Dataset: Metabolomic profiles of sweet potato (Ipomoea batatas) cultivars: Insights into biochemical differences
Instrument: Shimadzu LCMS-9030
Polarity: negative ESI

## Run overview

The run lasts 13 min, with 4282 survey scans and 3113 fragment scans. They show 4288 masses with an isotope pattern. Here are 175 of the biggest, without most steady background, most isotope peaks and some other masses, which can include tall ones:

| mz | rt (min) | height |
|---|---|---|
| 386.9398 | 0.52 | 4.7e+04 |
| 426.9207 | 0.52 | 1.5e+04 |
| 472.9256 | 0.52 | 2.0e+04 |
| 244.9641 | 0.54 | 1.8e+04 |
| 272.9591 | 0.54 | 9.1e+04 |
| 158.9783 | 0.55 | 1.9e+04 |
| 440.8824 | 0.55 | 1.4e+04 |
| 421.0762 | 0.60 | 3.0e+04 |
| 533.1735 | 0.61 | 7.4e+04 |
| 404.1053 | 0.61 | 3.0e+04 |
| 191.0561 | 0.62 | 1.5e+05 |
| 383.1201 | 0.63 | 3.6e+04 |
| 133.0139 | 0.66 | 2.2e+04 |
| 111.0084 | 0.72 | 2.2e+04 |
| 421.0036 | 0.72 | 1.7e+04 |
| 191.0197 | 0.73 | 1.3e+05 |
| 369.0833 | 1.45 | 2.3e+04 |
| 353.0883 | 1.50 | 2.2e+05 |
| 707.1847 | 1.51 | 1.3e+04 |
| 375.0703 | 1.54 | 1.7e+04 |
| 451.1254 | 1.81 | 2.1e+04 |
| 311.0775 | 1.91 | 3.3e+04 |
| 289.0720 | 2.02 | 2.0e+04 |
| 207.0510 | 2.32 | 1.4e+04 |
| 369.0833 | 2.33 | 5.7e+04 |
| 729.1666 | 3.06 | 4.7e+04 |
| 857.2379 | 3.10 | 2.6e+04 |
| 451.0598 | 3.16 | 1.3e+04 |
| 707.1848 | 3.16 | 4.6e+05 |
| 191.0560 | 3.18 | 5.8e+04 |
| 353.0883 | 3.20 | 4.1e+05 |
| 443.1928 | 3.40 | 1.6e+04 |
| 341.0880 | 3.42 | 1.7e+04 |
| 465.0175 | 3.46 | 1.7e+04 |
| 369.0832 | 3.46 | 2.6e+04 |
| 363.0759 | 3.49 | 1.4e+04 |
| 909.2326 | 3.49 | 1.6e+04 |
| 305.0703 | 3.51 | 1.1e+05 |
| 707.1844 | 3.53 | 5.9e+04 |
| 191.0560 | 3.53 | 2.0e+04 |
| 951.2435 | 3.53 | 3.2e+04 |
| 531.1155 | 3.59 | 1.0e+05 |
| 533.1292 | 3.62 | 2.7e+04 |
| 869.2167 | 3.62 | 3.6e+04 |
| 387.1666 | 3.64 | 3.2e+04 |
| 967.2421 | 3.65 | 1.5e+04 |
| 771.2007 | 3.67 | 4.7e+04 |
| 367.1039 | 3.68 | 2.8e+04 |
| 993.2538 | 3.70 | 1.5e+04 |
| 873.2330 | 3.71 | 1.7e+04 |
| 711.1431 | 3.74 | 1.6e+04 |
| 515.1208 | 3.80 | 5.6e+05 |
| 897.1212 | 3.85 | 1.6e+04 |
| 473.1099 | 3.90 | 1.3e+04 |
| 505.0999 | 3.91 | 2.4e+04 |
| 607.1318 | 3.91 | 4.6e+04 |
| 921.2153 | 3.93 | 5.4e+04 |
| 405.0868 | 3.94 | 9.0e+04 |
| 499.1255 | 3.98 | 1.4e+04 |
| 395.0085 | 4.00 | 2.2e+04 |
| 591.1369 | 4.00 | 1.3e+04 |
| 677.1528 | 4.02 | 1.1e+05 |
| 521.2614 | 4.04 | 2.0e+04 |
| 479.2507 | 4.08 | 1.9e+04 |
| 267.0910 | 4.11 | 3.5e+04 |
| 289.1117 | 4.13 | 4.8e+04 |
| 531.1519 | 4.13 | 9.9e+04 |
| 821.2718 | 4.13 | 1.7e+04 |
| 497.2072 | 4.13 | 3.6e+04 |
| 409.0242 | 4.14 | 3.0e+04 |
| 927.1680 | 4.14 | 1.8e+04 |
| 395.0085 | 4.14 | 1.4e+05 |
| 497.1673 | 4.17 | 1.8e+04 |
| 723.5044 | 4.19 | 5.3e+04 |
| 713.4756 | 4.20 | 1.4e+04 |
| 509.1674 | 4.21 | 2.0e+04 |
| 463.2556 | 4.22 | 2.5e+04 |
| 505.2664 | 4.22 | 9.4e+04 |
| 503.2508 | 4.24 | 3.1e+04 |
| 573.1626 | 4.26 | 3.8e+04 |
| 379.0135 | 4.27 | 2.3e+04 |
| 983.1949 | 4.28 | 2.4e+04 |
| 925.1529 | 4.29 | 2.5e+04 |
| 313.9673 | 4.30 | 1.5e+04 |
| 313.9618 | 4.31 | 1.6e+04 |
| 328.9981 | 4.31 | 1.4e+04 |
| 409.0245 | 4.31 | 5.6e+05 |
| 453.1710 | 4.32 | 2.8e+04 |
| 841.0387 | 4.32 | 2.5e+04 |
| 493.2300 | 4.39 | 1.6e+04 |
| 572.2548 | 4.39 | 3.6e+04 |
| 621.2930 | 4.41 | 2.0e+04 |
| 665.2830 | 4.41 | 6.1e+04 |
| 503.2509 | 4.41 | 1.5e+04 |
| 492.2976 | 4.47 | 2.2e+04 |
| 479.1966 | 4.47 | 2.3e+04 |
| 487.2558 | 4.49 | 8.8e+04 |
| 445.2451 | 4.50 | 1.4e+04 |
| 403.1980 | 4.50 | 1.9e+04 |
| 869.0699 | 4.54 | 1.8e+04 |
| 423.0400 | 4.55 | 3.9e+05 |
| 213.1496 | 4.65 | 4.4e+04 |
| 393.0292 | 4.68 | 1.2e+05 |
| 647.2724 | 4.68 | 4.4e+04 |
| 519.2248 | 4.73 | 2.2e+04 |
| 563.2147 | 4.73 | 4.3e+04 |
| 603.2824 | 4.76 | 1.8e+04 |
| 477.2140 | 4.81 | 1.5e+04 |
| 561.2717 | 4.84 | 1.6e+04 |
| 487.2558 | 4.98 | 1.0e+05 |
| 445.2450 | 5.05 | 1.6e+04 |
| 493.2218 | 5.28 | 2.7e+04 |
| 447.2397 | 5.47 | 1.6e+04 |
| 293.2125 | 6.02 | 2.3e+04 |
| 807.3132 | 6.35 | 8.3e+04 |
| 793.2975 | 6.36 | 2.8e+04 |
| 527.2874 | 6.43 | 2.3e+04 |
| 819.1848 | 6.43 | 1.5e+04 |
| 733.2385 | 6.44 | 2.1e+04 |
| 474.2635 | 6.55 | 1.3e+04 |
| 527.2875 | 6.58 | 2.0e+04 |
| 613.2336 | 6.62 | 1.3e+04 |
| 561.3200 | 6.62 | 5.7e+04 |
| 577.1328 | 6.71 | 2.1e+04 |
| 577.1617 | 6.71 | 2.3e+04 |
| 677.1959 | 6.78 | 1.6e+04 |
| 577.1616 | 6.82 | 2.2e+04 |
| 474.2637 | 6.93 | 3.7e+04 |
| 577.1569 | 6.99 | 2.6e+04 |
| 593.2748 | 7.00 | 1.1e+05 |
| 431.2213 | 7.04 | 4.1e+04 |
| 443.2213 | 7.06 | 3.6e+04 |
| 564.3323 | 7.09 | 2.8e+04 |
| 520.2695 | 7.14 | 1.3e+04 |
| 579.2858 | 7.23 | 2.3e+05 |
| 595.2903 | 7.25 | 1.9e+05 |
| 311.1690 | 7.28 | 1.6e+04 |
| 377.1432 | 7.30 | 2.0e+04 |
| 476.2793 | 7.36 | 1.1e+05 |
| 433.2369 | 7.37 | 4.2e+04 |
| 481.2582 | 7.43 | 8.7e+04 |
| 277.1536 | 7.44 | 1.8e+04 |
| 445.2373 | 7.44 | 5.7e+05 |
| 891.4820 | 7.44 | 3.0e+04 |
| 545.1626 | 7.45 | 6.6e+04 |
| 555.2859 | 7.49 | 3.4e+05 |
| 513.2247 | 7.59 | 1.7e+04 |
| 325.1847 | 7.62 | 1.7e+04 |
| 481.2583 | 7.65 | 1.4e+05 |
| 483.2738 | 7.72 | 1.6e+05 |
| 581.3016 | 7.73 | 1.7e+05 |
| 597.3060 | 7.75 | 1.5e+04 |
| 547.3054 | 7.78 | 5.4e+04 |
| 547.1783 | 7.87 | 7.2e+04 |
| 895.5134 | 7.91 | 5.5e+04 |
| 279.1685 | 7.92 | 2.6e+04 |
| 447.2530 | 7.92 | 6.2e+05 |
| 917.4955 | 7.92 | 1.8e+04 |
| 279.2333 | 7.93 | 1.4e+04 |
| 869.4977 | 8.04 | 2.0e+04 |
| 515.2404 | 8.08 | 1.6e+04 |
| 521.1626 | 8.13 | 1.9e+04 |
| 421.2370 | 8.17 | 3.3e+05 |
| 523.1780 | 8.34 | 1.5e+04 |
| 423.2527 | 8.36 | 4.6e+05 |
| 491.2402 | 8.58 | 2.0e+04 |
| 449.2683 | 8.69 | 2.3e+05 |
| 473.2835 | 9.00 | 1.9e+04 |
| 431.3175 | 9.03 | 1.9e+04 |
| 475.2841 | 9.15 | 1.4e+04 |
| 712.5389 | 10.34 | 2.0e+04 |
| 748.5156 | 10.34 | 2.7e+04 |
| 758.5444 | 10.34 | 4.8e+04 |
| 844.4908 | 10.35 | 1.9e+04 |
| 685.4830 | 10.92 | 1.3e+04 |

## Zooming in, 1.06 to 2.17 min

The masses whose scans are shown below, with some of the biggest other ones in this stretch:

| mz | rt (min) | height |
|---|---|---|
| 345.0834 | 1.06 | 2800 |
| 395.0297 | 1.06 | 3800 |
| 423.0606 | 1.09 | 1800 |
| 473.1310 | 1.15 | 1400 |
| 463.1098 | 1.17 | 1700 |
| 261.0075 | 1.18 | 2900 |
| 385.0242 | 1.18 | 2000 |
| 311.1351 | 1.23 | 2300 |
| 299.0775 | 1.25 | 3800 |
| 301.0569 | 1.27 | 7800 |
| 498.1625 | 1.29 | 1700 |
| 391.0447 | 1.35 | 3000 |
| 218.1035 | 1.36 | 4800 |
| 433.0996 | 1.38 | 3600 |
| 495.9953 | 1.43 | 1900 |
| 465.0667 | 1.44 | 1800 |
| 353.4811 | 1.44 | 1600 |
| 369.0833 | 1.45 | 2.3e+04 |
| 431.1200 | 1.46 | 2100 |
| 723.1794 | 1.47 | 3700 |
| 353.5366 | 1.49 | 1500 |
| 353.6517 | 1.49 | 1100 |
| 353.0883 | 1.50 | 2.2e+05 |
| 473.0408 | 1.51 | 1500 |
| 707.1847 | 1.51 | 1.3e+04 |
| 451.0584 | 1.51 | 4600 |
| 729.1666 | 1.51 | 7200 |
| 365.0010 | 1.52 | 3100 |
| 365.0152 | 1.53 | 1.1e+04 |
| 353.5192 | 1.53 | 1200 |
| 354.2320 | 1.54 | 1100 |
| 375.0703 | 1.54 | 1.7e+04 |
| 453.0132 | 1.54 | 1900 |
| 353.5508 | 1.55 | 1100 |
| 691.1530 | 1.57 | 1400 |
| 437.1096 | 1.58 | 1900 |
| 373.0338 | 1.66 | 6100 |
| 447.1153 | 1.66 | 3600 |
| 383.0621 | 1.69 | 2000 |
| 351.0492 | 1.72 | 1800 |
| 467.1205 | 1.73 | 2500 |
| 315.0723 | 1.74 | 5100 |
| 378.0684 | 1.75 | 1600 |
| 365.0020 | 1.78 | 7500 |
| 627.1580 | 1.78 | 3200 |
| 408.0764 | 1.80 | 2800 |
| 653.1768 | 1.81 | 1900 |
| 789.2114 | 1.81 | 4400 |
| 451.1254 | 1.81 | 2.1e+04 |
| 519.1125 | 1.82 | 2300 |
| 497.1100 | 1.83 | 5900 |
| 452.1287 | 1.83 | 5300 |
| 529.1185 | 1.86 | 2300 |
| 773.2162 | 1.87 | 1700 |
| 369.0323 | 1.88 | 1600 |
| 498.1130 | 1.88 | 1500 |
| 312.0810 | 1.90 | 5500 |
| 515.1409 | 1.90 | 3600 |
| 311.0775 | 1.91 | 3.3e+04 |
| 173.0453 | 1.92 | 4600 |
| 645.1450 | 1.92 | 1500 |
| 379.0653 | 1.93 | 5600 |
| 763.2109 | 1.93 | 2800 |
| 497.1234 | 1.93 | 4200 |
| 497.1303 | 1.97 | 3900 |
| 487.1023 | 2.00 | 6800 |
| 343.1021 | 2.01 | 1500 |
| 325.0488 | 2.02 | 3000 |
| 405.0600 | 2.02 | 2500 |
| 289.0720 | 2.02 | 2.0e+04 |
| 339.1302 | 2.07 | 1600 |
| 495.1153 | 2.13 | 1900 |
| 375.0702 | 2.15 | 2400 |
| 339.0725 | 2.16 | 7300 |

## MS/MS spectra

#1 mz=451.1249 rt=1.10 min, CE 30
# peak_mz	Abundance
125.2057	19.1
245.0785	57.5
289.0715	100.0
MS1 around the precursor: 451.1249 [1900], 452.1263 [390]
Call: Tentatively Catechin 7-O-glucopyranoside, OCC1OC(Oc2cc(O)c3c(c2)OC(c2ccc(O)c(O)c2)C(O)C3)C(O)C(O)C1O or a related isomer (C21H24O11, [M-H]-). Estimated probability 0.52. Likely class: Flavonoids. A better scan would help confirm this.
Fragment ions:
289.0715 C15H13O6-
Ranked candidates for C21H24O11 [M-H]-:
Catechin 7-O-glucopyranoside, OCC1OC(Oc2cc(O)c3c(c2)OC(c2ccc(O)c(O)c2)C(O)C3)C(O)C(O)C1O, p=38%
Catechin-5-O-glucoside, OCC1OC(Oc2cc(O)cc3c2CC(O)C(c2ccc(O)c(O)c2)O3)C(O)C(O)C1O, p=12%
Catechin 4'-O-glucopyranoside, OCC1OC(Oc2ccc(C3Oc4cc(O)cc(O)c4CC3O)cc2O)C(O)C(O)C1O, p=4%
Catechin 3'-glucoside, OCC1OC(Oc2cc(C3Oc4cc(O)cc(O)c4CC3O)ccc2O)C(O)C(O)C1O, p=3%
OCC1OC(CO)(OC2Cc3c(O)cc(O)cc3OC2c2ccc(O)c(O)c2)C(O)C1O, p=3%
not listed, p=40%

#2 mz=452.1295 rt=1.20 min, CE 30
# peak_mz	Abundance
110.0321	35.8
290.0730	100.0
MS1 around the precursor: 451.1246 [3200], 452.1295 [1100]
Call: The ion is C21H23O11-. What was isolated is the M+1 isotope of that ion.

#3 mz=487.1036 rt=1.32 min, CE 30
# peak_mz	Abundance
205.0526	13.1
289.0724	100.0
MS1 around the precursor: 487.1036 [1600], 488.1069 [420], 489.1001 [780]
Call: Ion formula probably C21H24ClO11-. This ion alone may not settle the call. Estimated probability 0.52.
Fragment ions:
289.0724 C15H13O6-

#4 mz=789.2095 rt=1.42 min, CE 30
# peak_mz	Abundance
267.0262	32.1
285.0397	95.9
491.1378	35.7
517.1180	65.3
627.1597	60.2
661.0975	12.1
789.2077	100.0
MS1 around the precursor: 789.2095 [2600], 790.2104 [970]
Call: Ion C33H41O22-, likely [M-H]- of C33H42O22; structure open. Estimated probability 0.98.
Fragment ions:
789.2077 precursor
517.1180 C21H25O15-
491.1378 C20H27O14-
285.0397 C15H9O6-

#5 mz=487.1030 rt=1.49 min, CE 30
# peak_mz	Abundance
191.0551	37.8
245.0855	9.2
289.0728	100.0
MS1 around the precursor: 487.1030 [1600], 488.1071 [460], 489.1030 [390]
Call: Tentatively Catechin 7-O-glucopyranoside, OCC1OC(Oc2cc(O)c3c(c2)OC(c2ccc(O)c(O)c2)C(O)C3)C(O)C(O)C1O or a related isomer (C21H24O11, [M+Cl]-). This ion alone may not settle the call. Estimated probability 0.52.
Fragment ions:
289.0728 C15H13O6-
191.0551 C7H11O6-

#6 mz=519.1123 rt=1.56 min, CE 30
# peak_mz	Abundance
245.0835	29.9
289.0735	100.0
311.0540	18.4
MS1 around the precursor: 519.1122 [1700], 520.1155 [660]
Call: This mass peaks at the same time as that of scan 1, and together they fit one molecule, C21H24O11, as [M-H]- there and [M-H+HCOONa]- here. The ion is then C22H24NaO13-.

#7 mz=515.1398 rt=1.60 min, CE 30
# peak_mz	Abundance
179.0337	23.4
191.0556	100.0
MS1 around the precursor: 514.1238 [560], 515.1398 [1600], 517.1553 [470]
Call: Tentatively O=C(C=Cc1ccc(OC2OC(CO)C(O)C(O)C2O)c(O)c1)OC1CC(O)(C(=O)O)CC(O)C1O or a related isomer (C22H28O14, [M-H]-). A better scan would help confirm this. Estimated probability 0.51.
Fragment ions:
191.0556 C7H11O6-
Ranked candidates for C22H28O14 [M-H]-:
O=C(C=Cc1ccc(OC2OC(CO)C(O)C(O)C2O)c(O)c1)OC1CC(O)(C(=O)O)CC(O)C1O, p=15%
4-O-(4-O-glucopyranosylcaffeoyl)quinic acid, O=C(C=Cc1ccc(OC2OC(CO)C(O)C(O)C2O)c(O)c1)OC1C(O)CC(O)(C(=O)O)CC1O, p=5%
not listed, p=80%

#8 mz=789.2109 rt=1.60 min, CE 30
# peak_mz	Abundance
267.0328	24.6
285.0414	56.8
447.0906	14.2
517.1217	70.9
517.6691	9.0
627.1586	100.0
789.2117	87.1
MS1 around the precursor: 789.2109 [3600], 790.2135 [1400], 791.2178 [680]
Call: Ion C33H41O22-, likely [M-H]- of C33H42O22; structure open. Estimated probability 0.97.
Fragment ions:
789.2117 precursor
627.1586 C27H31O17-
517.1217 C21H25O15-
447.0906 C21H19O11-
285.0414 C15H9O6-

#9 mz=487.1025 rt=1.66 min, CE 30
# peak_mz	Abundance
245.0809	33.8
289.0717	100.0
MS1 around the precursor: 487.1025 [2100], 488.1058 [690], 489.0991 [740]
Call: Ion C21H24ClO11-, likely [M+Cl]- of C21H24O11; structure open. Estimated probability 0.81.
Fragment ions:
289.0717 C15H13O6-
245.0809 C14H13O4-

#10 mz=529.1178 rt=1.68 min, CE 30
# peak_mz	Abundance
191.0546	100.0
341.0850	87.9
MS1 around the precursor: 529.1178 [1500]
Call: Ion formula probably C20H26NaO15-. This ion alone may not settle the call.

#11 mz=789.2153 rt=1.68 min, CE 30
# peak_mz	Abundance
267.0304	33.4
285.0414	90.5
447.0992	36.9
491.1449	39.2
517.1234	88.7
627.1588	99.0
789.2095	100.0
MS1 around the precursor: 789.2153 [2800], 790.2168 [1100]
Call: Ion C33H41O22-, likely [M-H]- of C33H42O22; structure open. Estimated probability 0.98.
Fragment ions:
789.2095 precursor
627.1588 C27H31O17-
517.1234 C14H29O20-
447.0992 C14H23O16-
285.0414 C15H9O6-

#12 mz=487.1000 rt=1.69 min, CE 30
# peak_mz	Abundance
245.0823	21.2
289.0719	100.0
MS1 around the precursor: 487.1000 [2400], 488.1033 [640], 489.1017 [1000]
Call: Ion C21H24ClO11-, likely [M+Cl]- of C21H24O11; structure open. Estimated probability 0.81.
Fragment ions:
289.0719 C15H13O6-
245.0823 C14H13O4-

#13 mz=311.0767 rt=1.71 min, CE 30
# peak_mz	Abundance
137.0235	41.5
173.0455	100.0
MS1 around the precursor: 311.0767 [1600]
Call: The ion is C14H15O8-. Estimated probability 1.00. Likely class: Organooxygen compounds.
Fragment ions:
173.0455 C7H9O5-
137.0235 C7H5O3-

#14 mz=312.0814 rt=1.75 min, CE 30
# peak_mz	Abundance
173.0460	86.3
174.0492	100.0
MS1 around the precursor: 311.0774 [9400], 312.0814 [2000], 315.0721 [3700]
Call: The ion is C14H15O8-. What was isolated is the M+1 isotope of that ion.

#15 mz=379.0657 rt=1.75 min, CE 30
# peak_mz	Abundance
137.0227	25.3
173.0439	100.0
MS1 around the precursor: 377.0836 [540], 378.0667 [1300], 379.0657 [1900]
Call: Appears at about the same time as scan 13, and the two masses fit one molecule, C14H16O8, as [M-H]- there and [M-H+HCOONa]- here. That would make the ion C15H16NaO10-.
Fragment ions:
173.0439 C5H10NaO5-
137.0227 C5H6NaO3-

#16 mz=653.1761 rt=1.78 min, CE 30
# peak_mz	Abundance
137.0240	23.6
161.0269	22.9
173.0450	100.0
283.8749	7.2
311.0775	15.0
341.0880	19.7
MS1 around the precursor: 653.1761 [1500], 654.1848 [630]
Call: Tentative formulas, best first: C26H37O17S-, score 0.42. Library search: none.

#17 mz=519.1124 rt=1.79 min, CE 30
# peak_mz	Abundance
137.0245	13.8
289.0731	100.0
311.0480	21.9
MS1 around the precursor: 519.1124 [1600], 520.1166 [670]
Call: This mass peaks at the same time as that of scan 1, and together they fit one molecule, C21H24O11, as [M-H]- there and [M-H+HCOONa]- here. That would make the ion C22H24NaO13-.

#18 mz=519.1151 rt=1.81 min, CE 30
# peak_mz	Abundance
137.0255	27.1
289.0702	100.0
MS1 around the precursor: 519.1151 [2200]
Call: This mass peaks at the same time as that of scan 1, and together they fit one molecule, C21H24O11, as [M-H]- there and [M-H+HCOONa]- here. So this ion is probably C22H24NaO13-.

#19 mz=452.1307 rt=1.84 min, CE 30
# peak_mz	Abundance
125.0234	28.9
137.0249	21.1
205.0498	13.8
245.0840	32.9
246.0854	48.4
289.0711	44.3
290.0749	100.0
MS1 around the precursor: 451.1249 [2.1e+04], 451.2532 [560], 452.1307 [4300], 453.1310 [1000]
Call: The ion is C21H23O11-. What was isolated is the M+1 isotope of that ion.

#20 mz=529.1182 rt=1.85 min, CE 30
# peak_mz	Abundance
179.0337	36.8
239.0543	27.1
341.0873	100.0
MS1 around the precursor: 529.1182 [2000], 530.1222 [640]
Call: Ion formula probably C20H26NaO15-. This ion alone may not settle the call. Estimated probability 0.71.
Fragment ions:
341.0873 C15H17O9-
239.0543 C9H12NaO6-

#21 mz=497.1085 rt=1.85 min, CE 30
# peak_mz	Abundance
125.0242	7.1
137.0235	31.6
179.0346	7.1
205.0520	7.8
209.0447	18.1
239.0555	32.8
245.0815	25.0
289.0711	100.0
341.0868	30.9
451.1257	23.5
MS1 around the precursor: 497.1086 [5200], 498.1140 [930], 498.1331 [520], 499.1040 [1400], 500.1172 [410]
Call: Ion C19H26ClO13-, likely [M+Cl]- of C19H26O13; structure open. This ion alone may not settle the call. Estimated probability 0.72.
Fragment ions:
341.0868 C15H17O9-
245.0815 C14H13O4-
239.0555 C11H11O6-
209.0447 C10H9O5-
179.0346 C9H7O4-
137.0235 C7H5O3-
125.0242 C6H5O3-

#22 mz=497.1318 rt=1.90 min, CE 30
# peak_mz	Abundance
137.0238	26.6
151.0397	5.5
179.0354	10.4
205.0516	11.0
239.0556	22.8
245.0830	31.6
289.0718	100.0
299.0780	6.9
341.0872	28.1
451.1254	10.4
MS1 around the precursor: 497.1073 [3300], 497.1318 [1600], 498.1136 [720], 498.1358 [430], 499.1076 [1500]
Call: This mass peaks at the same time as that of scan 5, and the two masses fit one molecule, C21H24O11, as [M+Cl]- there and [M+HCOO]- here. That would make the ion C22H25O13-.
Fragment ions:
451.1254 C21H23O11- (loss of CH2O2)
341.0872 C15H17O9-
299.0780 C13H15O8-
289.0718 C15H13O6-
239.0556 C11H11O6-
179.0354 C9H7O4-
151.0397 C8H7O3-
137.0238 C7H5O3-

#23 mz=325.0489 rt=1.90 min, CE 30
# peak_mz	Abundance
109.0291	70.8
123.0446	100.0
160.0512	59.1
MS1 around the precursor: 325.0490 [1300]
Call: Ion formula probably C15H14ClO6-. Estimated probability 0.73.
Fragment ions:
123.0446 C7H7O2-
109.0291 C6H5O2-
Ranked candidates for C15H14O6 [M+Cl]-:
2,2',3'-Trihydroxy-4,6-dimethoxybenzophenone, COc1cc(O)c(C(=O)c2cccc(O)c2O)c(OC)c1, p=12%
not listed, p=88%

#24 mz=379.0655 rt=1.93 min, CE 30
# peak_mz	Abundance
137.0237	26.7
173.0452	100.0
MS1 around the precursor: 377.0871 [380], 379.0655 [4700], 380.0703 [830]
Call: This mass peaks at the same time as that of scan 13, and the two masses fit one molecule, C14H16O8, as [M-H]- there and [M-H+HCOONa]- here. The ion is then C15H16NaO10-.
Fragment ions:
173.0452 C7H9O5-
137.0237 C7H5O3-

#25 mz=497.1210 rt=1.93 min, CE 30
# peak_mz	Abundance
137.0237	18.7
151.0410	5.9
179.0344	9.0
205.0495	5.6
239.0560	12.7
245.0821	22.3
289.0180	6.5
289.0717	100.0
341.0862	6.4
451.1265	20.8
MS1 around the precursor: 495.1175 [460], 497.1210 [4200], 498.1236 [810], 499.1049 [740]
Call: Ion formula probably C22H23O13-. What was isolated is the M+2 isotope of that ion. Estimated probability 0.70.

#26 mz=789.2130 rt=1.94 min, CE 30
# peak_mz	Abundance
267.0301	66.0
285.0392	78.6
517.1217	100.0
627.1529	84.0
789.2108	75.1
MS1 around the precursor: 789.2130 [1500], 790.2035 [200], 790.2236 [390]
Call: Ion C33H41O22-, likely [M-H]- of C33H42O22; structure open. A better scan would help confirm this. Estimated probability 0.91.
Fragment ions:
789.2108 precursor
627.1529 C27H31O17-
517.1217 C21H25O15-
285.0392 C15H9O6-

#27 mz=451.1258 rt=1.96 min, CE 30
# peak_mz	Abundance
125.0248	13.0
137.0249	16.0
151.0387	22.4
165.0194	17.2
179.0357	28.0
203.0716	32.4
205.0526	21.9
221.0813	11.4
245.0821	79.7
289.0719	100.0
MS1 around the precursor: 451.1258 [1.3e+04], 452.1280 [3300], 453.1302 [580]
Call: Tentatively Catechin 7-O-glucopyranoside, OCC1OC(Oc2cc(O)c3c(c2)OC(c2ccc(O)c(O)c2)C(O)C3)C(O)C(O)C1O or a related isomer (C21H24O11, [M-H]-). Estimated probability 0.53.
Fragment ions:
289.0719 C15H13O6-
245.0821 C14H13O4-
221.0813 C12H13O4-
203.0716 C12H11O3-
179.0357 C9H7O4-
165.0194 C8H5O4-
137.0249 C7H5O3-
125.0248 C6H5O3-
Ranked candidates for C21H24O11 [M-H]-:
Catechin 7-O-glucopyranoside, OCC1OC(Oc2cc(O)c3c(c2)OC(c2ccc(O)c(O)c2)C(O)C3)C(O)C(O)C1O, p=42%
Catechin-5-O-glucoside, OCC1OC(Oc2cc(O)cc3c2CC(O)C(c2ccc(O)c(O)c2)O3)C(O)C(O)C1O, p=13%
Catechin 4'-O-glucopyranoside, OCC1OC(Oc2ccc(C3Oc4cc(O)cc(O)c4CC3O)cc2O)C(O)C(O)C1O, p=5%
Catechin 3'-glucoside, OCC1OC(Oc2cc(C3Oc4cc(O)cc(O)c4CC3O)ccc2O)C(O)C(O)C1O, p=4%
OCC1OC(CO)(OC2Cc3c(O)cc(O)cc3OC2c2ccc(O)c(O)c2)C(O)C1O, p=3%
not listed, p=33%

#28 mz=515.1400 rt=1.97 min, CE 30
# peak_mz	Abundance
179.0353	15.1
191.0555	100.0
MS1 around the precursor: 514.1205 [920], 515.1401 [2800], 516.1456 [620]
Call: Tentatively O=C(C=Cc1ccc(OC2OC(CO)C(O)C(O)C2O)c(O)c1)OC1CC(O)(C(=O)O)CC(O)C1O or a related isomer (C22H28O14, [M-H]-). A better scan would help confirm this. Estimated probability 0.51.
Fragment ions:
191.0555 C7H11O6-
179.0353 C9H7O4-
Ranked candidates for C22H28O14 [M-H]-:
O=C(C=Cc1ccc(OC2OC(CO)C(O)C(O)C2O)c(O)c1)OC1CC(O)(C(=O)O)CC(O)C1O, p=15%
4-O-(4-O-glucopyranosylcaffeoyl)quinic acid, O=C(C=Cc1ccc(OC2OC(CO)C(O)C(O)C2O)c(O)c1)OC1C(O)CC(O)(C(=O)O)CC1O, p=5%
not listed, p=80%

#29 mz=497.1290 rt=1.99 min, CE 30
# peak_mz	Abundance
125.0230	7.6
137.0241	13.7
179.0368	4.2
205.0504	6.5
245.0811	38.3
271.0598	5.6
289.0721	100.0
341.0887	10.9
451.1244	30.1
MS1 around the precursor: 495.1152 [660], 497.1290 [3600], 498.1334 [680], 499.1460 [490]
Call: This mass peaks at the same time as that of scan 5, and together they fit one molecule, C21H24O11, as [M+Cl]- there and [M+HCOO]- here. So this ion is probably C22H25O13-.
Fragment ions:
451.1244 C21H23O11- (loss of CH2O2)
341.0887 C15H17O9-
289.0721 C15H13O6-
271.0598 C15H11O5-
245.0811 C14H13O4-
205.0504 C11H9O4-
137.0241 C7H5O3-

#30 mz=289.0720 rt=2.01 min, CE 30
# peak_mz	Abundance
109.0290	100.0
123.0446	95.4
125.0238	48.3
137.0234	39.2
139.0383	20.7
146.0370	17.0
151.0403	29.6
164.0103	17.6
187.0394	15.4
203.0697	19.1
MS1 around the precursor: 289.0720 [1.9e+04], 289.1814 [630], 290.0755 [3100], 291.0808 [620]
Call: Tentative: epicatechin (C15H14O6, [M-H]-), c1(O)ccc(C2Oc3cc(O)cc(O)c3CC2O)cc1O, or a close isomer. The spectrum does not separate it from 3`,4,4`,5,7-Pentahydroxyflavan (Oc1cc(O)c2c(c1)OC(c1ccc(O)c(O)c1)CC2O).
Fragment ions:
187.0394 C11H7O3-
151.0403 C8H7O3-
146.0370 C9H6O2-•
137.0234 C7H5O3-
125.0238 C6H5O3-
123.0446 C7H7O2-
109.0290 C6H5O2-

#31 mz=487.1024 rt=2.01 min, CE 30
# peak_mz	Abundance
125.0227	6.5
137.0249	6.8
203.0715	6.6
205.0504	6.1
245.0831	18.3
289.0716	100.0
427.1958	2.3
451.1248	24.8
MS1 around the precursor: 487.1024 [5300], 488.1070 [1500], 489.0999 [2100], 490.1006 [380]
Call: Ion C21H24ClO11-, likely [M+Cl]- of C21H24O11; structure open. Estimated probability 0.79.
Fragment ions:
451.1248 C21H23O11- (loss of HCl)
289.0716 C15H13O6-
205.0504 C11H9O4-
203.0715 C12H11O3-
137.0249 C7H5O3-

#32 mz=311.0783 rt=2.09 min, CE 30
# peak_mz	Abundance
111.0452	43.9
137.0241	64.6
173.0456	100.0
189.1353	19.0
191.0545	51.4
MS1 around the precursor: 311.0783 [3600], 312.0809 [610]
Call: This mass peaks at the same time as that of scan 15, and the two masses fit one molecule, C14H16O8, as [M-H+HCOONa]- there and [M-H]- here. The ion is then C14H15O8-.
Fragment ions:
173.0456 C7H9O5-
137.0241 C7H5O3-
111.0452 C6H7O2-

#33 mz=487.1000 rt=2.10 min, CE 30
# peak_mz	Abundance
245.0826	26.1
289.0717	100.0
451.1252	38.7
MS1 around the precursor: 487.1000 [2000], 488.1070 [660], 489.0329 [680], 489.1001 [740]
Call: Ion C21H24ClO11-, likely [M+Cl]- of C21H24O11; structure open. Estimated probability 0.80.
Fragment ions:
451.1252 C21H23O11- (loss of HCl)
289.0717 C15H13O6-
245.0826 C14H13O4-

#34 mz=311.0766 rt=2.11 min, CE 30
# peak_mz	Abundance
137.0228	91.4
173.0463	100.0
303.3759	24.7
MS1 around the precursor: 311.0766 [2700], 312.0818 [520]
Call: This mass peaks at the same time as that of scan 15, and the two masses fit one molecule, C14H16O8, as [M-H+HCOONa]- there and [M-H]- here. So this ion is probably C14H15O8-.

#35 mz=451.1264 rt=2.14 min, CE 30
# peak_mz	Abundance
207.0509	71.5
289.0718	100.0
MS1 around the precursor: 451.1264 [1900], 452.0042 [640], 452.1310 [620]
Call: Tentatively Catechin 7-O-glucopyranoside, OCC1OC(Oc2cc(O)c3c(c2)OC(c2ccc(O)c(O)c2)C(O)C3)C(O)C(O)C1O or a related isomer (C21H24O11, [M-H]-). Estimated probability 0.52. Likely class: Flavonoids. A better scan would help confirm this.
Fragment ions:
289.0718 C15H13O6-
207.0509 C7H11O7-
Ranked candidates for C21H24O11 [M-H]-:
Catechin 7-O-glucopyranoside, OCC1OC(Oc2cc(O)c3c(c2)OC(c2ccc(O)c(O)c2)C(O)C3)C(O)C(O)C1O, p=38%
Catechin-5-O-glucoside, OCC1OC(Oc2cc(O)cc3c2CC(O)C(c2ccc(O)c(O)c2)O3)C(O)C(O)C1O, p=12%
Catechin 4'-O-glucopyranoside, OCC1OC(Oc2ccc(C3Oc4cc(O)cc(O)c4CC3O)cc2O)C(O)C(O)C1O, p=4%
Catechin 3'-glucoside, OCC1OC(Oc2cc(C3Oc4cc(O)cc(O)c4CC3O)ccc2O)C(O)C(O)C1O, p=3%
OCC1OC(CO)(OC2Cc3c(O)cc(O)cc3OC2c2ccc(O)c(O)c2)C(O)C1O, p=3%
not listed, p=40%

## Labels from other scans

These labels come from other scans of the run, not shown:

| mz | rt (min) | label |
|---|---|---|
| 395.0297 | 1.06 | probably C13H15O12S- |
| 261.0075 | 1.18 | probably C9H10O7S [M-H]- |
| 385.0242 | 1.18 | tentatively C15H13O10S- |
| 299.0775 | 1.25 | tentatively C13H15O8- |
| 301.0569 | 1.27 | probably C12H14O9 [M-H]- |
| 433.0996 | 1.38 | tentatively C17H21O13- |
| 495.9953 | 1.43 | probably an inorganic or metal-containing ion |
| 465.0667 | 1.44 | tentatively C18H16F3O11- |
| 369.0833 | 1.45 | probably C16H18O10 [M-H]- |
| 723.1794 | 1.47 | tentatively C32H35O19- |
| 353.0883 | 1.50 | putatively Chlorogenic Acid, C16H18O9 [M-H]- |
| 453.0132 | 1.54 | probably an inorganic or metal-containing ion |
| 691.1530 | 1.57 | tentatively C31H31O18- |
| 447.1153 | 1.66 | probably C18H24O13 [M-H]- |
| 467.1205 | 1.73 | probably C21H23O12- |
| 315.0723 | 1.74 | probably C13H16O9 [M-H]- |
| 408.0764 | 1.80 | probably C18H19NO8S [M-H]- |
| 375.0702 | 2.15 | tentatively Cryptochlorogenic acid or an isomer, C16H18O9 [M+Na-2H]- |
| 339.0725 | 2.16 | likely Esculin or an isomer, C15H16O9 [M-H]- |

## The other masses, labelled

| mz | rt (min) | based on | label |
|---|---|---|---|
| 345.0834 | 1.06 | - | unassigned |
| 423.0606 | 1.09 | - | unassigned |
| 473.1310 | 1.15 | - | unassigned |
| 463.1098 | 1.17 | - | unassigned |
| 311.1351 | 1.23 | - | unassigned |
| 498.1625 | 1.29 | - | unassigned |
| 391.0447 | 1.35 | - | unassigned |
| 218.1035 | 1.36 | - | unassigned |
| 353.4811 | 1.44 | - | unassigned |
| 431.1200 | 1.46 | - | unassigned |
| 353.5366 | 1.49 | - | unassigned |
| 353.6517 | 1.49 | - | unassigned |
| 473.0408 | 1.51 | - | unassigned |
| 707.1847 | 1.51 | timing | probably [2M-H]- of the molecule that gives 353.0883 (putatively Chlorogenic Acid) |
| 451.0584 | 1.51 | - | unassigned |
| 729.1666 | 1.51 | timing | probably [2M+Na-2H]- of the molecule that gives 353.0883 (putatively Chlorogenic Acid) |
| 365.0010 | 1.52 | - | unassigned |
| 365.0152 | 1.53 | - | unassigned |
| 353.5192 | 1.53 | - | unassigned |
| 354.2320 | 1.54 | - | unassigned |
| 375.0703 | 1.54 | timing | probably [M+Na-2H]- of the molecule that gives 353.0883 (putatively Chlorogenic Acid) |
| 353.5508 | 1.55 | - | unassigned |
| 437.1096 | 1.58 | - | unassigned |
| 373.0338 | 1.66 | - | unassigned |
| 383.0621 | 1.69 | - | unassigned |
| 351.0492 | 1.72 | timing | probably [M+Cl]- of the molecule that gives 315.0723 (C13H16O9) |
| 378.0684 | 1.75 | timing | probably [M+NO3]- of the molecule that gives 315.0723 (C13H16O9) |
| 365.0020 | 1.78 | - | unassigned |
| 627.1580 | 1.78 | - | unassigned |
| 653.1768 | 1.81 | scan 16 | unassigned |
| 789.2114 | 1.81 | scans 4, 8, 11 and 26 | probably C33H42O22 [M-H]- |
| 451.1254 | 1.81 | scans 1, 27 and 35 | tentatively Catechin 7-O-glucopyranoside or an isomer, C21H24O11 [M-H]- |
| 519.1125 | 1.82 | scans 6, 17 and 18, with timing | probably [M-H+HCOONa]- of the molecule that gives 451.1254 (tentatively Catechin 7-O-glucopyranoside or an isomer) |
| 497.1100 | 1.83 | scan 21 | probably C19H26O13 [M+Cl]- |
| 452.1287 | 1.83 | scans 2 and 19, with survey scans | probably an isotope peak of 451.1254 |
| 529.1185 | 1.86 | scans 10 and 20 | tentatively C20H26NaO15- |
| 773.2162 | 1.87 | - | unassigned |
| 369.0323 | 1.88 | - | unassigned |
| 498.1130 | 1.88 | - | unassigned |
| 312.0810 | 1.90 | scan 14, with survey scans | probably an isotope peak of 311.0775 |
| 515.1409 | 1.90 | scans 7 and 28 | tentatively O=C(C=Cc1ccc(OC2OC(CO)C(O)C(O)C2O)c(O)c1)OC1CC(O)(C(=O)O)CC(O)C1O or an isomer, C22H28O14 [M-H]- |
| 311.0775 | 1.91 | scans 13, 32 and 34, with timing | probably [M-H]- of the molecule that gives 379.0653 (C14H16O8) |
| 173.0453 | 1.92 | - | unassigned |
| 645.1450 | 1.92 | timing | probably [2M+Na-2H]- of the molecule that gives 379.0653 (C14H16O8) |
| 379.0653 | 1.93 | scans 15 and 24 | probably C14H16O8 [M-H+HCOONa]- |
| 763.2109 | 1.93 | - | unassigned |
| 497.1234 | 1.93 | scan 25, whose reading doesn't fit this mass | unassigned |
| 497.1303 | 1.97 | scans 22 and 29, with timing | probably [M+HCOO]- of the molecule that gives 487.1023 (tentatively Catechin 7-O-glucopyranoside or an isomer) |
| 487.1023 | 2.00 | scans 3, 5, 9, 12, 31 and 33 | tentatively Catechin 7-O-glucopyranoside or an isomer, C21H24O11 [M+Cl]- |
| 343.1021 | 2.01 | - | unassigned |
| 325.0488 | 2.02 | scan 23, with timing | probably [M+Cl]- of the molecule that gives 289.0720 (tentatively epicatechin or an isomer) |
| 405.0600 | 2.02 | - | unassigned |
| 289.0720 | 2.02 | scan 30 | tentatively epicatechin or an isomer, C15H14O6 [M-H]- |
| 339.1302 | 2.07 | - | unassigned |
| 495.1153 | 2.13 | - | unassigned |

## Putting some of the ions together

- At 1.50 min, 4 masses probably come from one molecule, putatively Chlorogenic Acid (C16H18O9): 353.0883 [M-H]-, 375.0703 [M+Na-2H]-, 707.1847 [2M-H]- and 729.1666 [2M+Na-2H]-.
- At 1.74 min, 3 masses probably come from one molecule, C13H16O9: 315.0723 [M-H]-, 351.0492 [M+Cl]- and 378.0684 [M+NO3]-.
- At 1.81 min, 2 masses probably come from one molecule, tentatively Catechin 7-O-glucopyranoside or an isomer (C21H24O11): 451.1254 [M-H]- and 519.1125 [M-H+HCOONa]-.
- At 1.93 min, 3 masses probably come from one molecule, C14H16O8: 379.0653 [M-H+HCOONa]-, 311.0775 [M-H]- and 645.1450 [2M+Na-2H]-.
- At 2.00 min, 2 masses probably come from one molecule, tentatively Catechin 7-O-glucopyranoside or an isomer (C21H24O11): 487.1023 [M+Cl]- and 497.1303 [M+HCOO]-.
- At 2.02 min, 2 masses probably come from one molecule, tentatively epicatechin or an isomer (C15H14O6): 289.0720 [M-H]- and 325.0488 [M+Cl]-.